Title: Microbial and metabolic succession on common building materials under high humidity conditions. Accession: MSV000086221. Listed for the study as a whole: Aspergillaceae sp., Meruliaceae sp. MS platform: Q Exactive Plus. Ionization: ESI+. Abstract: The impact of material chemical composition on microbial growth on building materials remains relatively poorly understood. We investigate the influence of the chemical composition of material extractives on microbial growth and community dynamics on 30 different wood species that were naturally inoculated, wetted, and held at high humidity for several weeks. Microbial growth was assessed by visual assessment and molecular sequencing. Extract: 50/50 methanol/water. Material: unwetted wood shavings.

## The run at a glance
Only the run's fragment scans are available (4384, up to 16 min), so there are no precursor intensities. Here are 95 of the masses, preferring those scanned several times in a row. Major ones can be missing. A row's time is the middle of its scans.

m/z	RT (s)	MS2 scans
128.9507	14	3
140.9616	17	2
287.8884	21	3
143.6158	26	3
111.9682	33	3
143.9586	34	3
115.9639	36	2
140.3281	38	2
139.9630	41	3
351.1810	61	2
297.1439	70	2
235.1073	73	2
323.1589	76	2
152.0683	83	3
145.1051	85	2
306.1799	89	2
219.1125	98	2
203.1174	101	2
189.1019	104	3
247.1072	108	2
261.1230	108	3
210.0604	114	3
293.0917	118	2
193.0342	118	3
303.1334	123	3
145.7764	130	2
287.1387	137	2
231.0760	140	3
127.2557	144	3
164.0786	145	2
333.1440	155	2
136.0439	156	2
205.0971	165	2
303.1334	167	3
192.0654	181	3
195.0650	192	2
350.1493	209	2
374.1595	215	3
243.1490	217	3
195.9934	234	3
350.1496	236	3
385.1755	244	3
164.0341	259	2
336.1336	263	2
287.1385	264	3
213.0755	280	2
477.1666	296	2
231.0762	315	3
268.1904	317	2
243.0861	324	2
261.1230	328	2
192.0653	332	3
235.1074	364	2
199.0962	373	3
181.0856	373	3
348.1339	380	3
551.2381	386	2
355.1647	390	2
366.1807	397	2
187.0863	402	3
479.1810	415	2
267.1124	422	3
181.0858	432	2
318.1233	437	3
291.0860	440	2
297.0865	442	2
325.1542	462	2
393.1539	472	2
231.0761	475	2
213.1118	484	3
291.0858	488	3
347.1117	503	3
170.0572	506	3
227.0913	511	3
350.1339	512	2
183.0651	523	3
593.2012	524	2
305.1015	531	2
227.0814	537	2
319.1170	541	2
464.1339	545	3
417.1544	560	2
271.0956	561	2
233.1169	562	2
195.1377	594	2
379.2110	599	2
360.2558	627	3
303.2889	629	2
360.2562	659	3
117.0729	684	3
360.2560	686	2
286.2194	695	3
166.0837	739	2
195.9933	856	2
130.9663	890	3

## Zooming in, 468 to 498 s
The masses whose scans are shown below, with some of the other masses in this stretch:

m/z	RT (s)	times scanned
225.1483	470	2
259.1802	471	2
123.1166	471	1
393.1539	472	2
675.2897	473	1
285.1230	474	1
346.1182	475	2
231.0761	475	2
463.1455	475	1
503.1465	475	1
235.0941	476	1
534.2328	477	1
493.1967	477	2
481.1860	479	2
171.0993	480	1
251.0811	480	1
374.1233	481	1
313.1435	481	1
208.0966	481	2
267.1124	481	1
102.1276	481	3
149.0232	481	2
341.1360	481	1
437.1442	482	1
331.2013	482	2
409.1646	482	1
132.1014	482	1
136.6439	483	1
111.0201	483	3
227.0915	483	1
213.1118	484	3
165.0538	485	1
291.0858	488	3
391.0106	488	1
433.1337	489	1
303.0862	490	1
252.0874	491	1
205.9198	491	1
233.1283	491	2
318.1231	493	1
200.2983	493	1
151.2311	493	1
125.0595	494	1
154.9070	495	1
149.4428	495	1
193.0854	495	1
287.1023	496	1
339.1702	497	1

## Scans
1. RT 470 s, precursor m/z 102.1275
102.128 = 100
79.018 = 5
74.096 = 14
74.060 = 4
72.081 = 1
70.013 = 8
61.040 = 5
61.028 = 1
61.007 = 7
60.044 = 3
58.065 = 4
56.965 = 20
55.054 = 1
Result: Ion formula C6H16N+; adduct and structure open.

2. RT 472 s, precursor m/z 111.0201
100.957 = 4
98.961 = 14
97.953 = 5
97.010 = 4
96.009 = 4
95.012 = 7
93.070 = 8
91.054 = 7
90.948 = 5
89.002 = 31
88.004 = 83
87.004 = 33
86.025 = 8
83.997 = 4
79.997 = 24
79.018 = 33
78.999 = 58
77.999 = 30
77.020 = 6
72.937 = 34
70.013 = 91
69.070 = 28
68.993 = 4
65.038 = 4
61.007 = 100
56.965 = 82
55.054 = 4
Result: Not annotated.

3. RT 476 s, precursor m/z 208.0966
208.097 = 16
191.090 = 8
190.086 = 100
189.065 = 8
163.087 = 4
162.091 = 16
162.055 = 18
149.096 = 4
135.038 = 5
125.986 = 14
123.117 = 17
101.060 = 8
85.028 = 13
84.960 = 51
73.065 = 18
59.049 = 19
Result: Ion formula C11H14NO3+; adduct and structure open.
Fragment ions: m/z 208.097 C11H14NO3+ (precursor); m/z 190.086 C11H12NO2+ loss of H2O; m/z 162.091 C10H12NO+ loss of CH2O2; m/z 162.055 C9H8NO2+ loss of C2H6O; m/z 149.096 C10H13O+ loss of CHNO2; m/z 101.060 C5H9O2+; m/z 85.028 C4H5O2+; m/z 73.065 C4H9O+; m/z 59.049 C3H7O+

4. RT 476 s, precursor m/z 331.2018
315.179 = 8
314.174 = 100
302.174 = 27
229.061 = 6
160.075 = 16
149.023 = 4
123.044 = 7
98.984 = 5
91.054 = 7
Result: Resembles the [M+NH4]+ spectrum of Piperine (O=C(C=CC=Cc1ccc2c(c1)OCO2)N1CCCCC1, m/z 303.1703); the precursor differs by +C2H4. That gives C19H23NO3 ([M+NH4]+). Treat the relationship as a lead only.
Fragment ions: m/z 314.174 C19H24NO3+ loss of NH3; m/z 302.174 C18H24NO3+ loss of CH3N; m/z 160.075 C10H10NO+

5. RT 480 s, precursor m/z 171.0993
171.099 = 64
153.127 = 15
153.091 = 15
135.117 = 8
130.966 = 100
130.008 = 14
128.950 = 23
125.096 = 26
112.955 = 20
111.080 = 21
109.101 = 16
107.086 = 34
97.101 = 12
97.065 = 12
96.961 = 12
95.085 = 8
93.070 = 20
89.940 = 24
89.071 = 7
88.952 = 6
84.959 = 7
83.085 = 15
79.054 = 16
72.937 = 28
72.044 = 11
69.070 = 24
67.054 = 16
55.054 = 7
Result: Tentative composition C7H16NaO3+. This ion alone may not settle the call. Much of the strong signal is not assigned to this ion.

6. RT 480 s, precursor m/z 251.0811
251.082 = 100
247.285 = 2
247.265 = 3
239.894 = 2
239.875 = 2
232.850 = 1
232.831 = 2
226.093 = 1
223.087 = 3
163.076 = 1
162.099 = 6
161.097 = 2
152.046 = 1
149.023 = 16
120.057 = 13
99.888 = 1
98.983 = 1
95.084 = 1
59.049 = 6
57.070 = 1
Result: Mass differences fit CO to 223.087. Fragments with one fitting formula: 59.049 C3H7O+, 57.070 C4H9+.

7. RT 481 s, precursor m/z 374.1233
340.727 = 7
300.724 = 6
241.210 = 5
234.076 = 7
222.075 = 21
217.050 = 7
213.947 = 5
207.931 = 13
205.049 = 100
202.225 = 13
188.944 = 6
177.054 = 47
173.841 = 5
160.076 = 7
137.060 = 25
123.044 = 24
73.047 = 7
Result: C19H20NO7+; most likely C19H19NO7 as [M+H]+. No structure assigned.
Fragment ions: m/z 234.076 C12H12NO4+; m/z 222.075 C11H12NO4+; m/z 217.050 C12H9O4+; m/z 205.049 C11H9O4+; m/z 177.054 C10H9O3+; m/z 160.076 C10H10NO+; m/z 137.060 C8H9O2+; m/z 123.044 C7H7O2+

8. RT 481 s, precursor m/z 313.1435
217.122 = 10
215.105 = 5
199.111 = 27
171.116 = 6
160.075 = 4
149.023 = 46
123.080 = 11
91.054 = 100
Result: Ion formula C19H21O4+; adduct and structure open. Likely class: Benzene and substituted derivatives.
Fragment ions: m/z 217.122 C14H17O2+ loss of C5H4O2; m/z 215.105 C14H15O2+ loss of C5H6O2; m/z 199.111 C14H15O+; m/z 171.116 C13H15+; m/z 149.023 C8H5O3+; m/z 123.080 C8H11O+; m/z 91.054 C7H7+

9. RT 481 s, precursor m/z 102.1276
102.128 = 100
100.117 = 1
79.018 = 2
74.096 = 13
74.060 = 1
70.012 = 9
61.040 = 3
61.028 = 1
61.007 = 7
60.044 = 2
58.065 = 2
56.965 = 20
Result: Ion formula C6H16N+; adduct and structure open.

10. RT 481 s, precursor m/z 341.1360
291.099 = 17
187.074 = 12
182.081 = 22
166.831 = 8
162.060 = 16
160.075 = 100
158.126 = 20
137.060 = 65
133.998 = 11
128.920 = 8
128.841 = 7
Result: Ion formula C20H21O5+; adduct and structure open. A better scan would help confirm this. Much of the strong signal is not assigned to this ion.

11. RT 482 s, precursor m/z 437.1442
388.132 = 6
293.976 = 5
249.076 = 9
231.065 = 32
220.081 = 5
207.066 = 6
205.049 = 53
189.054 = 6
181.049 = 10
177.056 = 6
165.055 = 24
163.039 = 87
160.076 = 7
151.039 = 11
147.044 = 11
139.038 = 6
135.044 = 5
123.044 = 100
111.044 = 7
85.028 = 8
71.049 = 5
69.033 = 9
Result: C21H25O10+; most likely C21H24O10 as [M+H]+. No structure assigned.
Possible structures for C21H24O10 [M+H]+ (probability): CC1OC(c2c(O)cc(O)c3c2OC(c2ccc(O)c(O)c2)C(O)C3)C(O)C(O)C1O: 0.18; CC1OC(c2c(O)cc3c(c2O)CC(O)C(c2ccc(O)c(O)c2)O3)C(O)C(O)C1O: 0.10; other: 0.72
Fragment ions: m/z 249.076 C13H13O5+; m/z 231.065 C13H11O4+; m/z 207.066 C11H11O4+; m/z 205.049 C11H9O4+; m/z 189.054 C11H9O3+; m/z 181.049 C9H9O4+; m/z 165.055 C9H9O3+; m/z 163.039 C9H7O3+; m/z 151.039 C8H7O3+; m/z 147.044 C9H7O2+; m/z 139.038 C7H7O3+; m/z 135.044 C8H7O2+; m/z 123.044 C7H7O2+; m/z 111.044 C6H7O2+; m/z 85.028 C4H5O2+; m/z 71.049 C4H7O+; m/z 69.033 C4H5O+

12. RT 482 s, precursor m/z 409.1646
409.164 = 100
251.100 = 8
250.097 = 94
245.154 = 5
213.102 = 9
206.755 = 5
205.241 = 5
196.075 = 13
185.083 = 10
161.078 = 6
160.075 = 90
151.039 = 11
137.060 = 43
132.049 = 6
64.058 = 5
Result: Unknown.

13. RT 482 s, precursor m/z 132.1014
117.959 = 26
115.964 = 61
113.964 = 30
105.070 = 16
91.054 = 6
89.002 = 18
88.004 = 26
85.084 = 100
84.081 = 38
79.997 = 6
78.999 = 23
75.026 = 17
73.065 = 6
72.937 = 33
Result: Tentative composition C6H14NO2+. A better scan would help confirm this. Much of the strong signal is not assigned to this ion.

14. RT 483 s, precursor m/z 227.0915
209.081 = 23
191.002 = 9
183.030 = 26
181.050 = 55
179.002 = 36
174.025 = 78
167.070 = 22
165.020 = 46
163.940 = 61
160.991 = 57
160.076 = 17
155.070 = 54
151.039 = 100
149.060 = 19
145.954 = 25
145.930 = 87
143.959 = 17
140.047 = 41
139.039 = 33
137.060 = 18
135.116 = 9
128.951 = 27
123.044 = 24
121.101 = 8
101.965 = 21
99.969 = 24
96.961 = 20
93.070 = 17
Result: C11H15O5+; most likely C11H14O5 as [M+H]+. No structure assigned.

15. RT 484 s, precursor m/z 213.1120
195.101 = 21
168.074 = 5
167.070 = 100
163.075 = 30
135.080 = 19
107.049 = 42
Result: Ion formula C11H17O4+; adduct and structure open.
Fragment ions: m/z 195.101 C11H15O3+ loss of H2O; m/z 167.070 C9H11O3+ loss of C2H6O; m/z 163.075 C10H11O2+; m/z 135.080 C9H11O+ loss of C2H6O3; m/z 107.049 C7H7O+

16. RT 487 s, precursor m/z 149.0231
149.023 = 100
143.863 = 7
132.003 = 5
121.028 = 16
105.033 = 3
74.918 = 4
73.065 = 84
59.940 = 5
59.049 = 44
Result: Tentative composition C8H5O3+. The call may need more than this one scan.

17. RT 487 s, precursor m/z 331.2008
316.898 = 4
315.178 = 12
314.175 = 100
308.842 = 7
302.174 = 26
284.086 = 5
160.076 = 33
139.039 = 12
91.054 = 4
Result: C19H27N2O3+; most likely C19H26N2O3 as [M+H]+. No structure assigned.
Possible structures for C19H26N2O3 [M+H]+ (probability): O=C(O)CCCCCCCC1NCCc2c1[nH]c1ccc(O)cc21 (in silico): 0.15; other: 0.85
Fragment ions: m/z 314.175 C19H24NO3+ loss of NH3; m/z 302.174 C18H24NO3+ loss of CH3N; m/z 160.076 C10H10NO+; m/z 139.039 C7H7O3+; m/z 91.054 C7H7+

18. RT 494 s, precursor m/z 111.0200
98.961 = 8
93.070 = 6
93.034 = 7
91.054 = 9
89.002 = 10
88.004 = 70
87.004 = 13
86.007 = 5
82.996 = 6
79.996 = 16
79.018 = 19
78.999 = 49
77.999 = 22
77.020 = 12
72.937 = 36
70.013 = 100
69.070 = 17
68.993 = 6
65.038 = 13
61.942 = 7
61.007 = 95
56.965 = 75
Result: Unassigned.

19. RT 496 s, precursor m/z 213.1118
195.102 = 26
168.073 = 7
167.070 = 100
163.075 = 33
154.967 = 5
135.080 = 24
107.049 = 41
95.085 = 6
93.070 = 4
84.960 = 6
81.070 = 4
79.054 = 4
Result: Ion formula C11H17O4+; adduct and structure open.
Fragment ions: m/z 195.102 C11H15O3+ loss of H2O; m/z 167.070 C9H11O3+ loss of C2H6O; m/z 163.075 C10H11O2+; m/z 135.080 C9H11O+ loss of C2H6O3; m/z 107.049 C7H7O+; m/z 95.085 C7H11+; m/z 93.070 C7H9+; m/z 81.070 C6H9+; m/z 79.054 C6H7+

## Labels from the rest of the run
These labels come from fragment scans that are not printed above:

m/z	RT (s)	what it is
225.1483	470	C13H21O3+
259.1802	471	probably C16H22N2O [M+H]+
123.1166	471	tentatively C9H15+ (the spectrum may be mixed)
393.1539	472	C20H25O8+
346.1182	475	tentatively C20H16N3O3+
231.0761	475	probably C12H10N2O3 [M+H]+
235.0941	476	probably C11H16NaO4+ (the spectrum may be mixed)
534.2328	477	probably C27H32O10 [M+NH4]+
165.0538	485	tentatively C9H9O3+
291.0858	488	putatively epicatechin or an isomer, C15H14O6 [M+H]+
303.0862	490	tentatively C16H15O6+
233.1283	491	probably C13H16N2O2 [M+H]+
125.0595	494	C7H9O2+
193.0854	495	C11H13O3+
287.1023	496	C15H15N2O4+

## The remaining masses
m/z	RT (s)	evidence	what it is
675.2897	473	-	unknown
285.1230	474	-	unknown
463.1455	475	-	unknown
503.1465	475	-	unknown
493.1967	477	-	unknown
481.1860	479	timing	probably [M+H-2H2O]+ of the molecule that gives 534.2328 (C27H32O10)
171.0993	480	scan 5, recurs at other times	tentatively C7H16NaO3+ (the spectrum may be mixed) (perhaps background, or a peak's tail)
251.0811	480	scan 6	unknown
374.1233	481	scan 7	probably C19H19NO7 [M+H]+
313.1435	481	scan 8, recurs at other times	C19H21O4+ (perhaps background, or a peak's tail)
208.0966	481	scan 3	C11H14NO3+
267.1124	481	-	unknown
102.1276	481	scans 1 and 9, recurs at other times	probably C6H16N+ (perhaps background, or a peak's tail)
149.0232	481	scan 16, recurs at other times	tentatively C8H5O3+ (perhaps background, or a peak's tail)
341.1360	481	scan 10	probably C20H21O5+ (the spectrum may be mixed)
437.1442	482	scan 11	probably C21H24O10 [M+H]+
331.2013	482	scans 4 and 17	probably C19H23NO3 [M+NH4]+
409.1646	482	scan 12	unknown
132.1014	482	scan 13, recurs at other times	tentatively C6H14NO2+ (the spectrum may be mixed) (perhaps background, or a peak's tail)
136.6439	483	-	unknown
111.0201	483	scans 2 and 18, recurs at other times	unknown (perhaps background, or a peak's tail)
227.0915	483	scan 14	probably C11H14O5 [M+H]+
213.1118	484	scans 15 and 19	C11H17O4+
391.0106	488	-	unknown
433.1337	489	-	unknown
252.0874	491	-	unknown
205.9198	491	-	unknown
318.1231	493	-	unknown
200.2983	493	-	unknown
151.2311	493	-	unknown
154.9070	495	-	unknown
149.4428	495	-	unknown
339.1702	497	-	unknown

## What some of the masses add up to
- At 477 s, 2 masses probably come from one molecule, C27H32O10: 534.2328 [M+NH4]+ and 481.1860 [M+H-2H2O]+.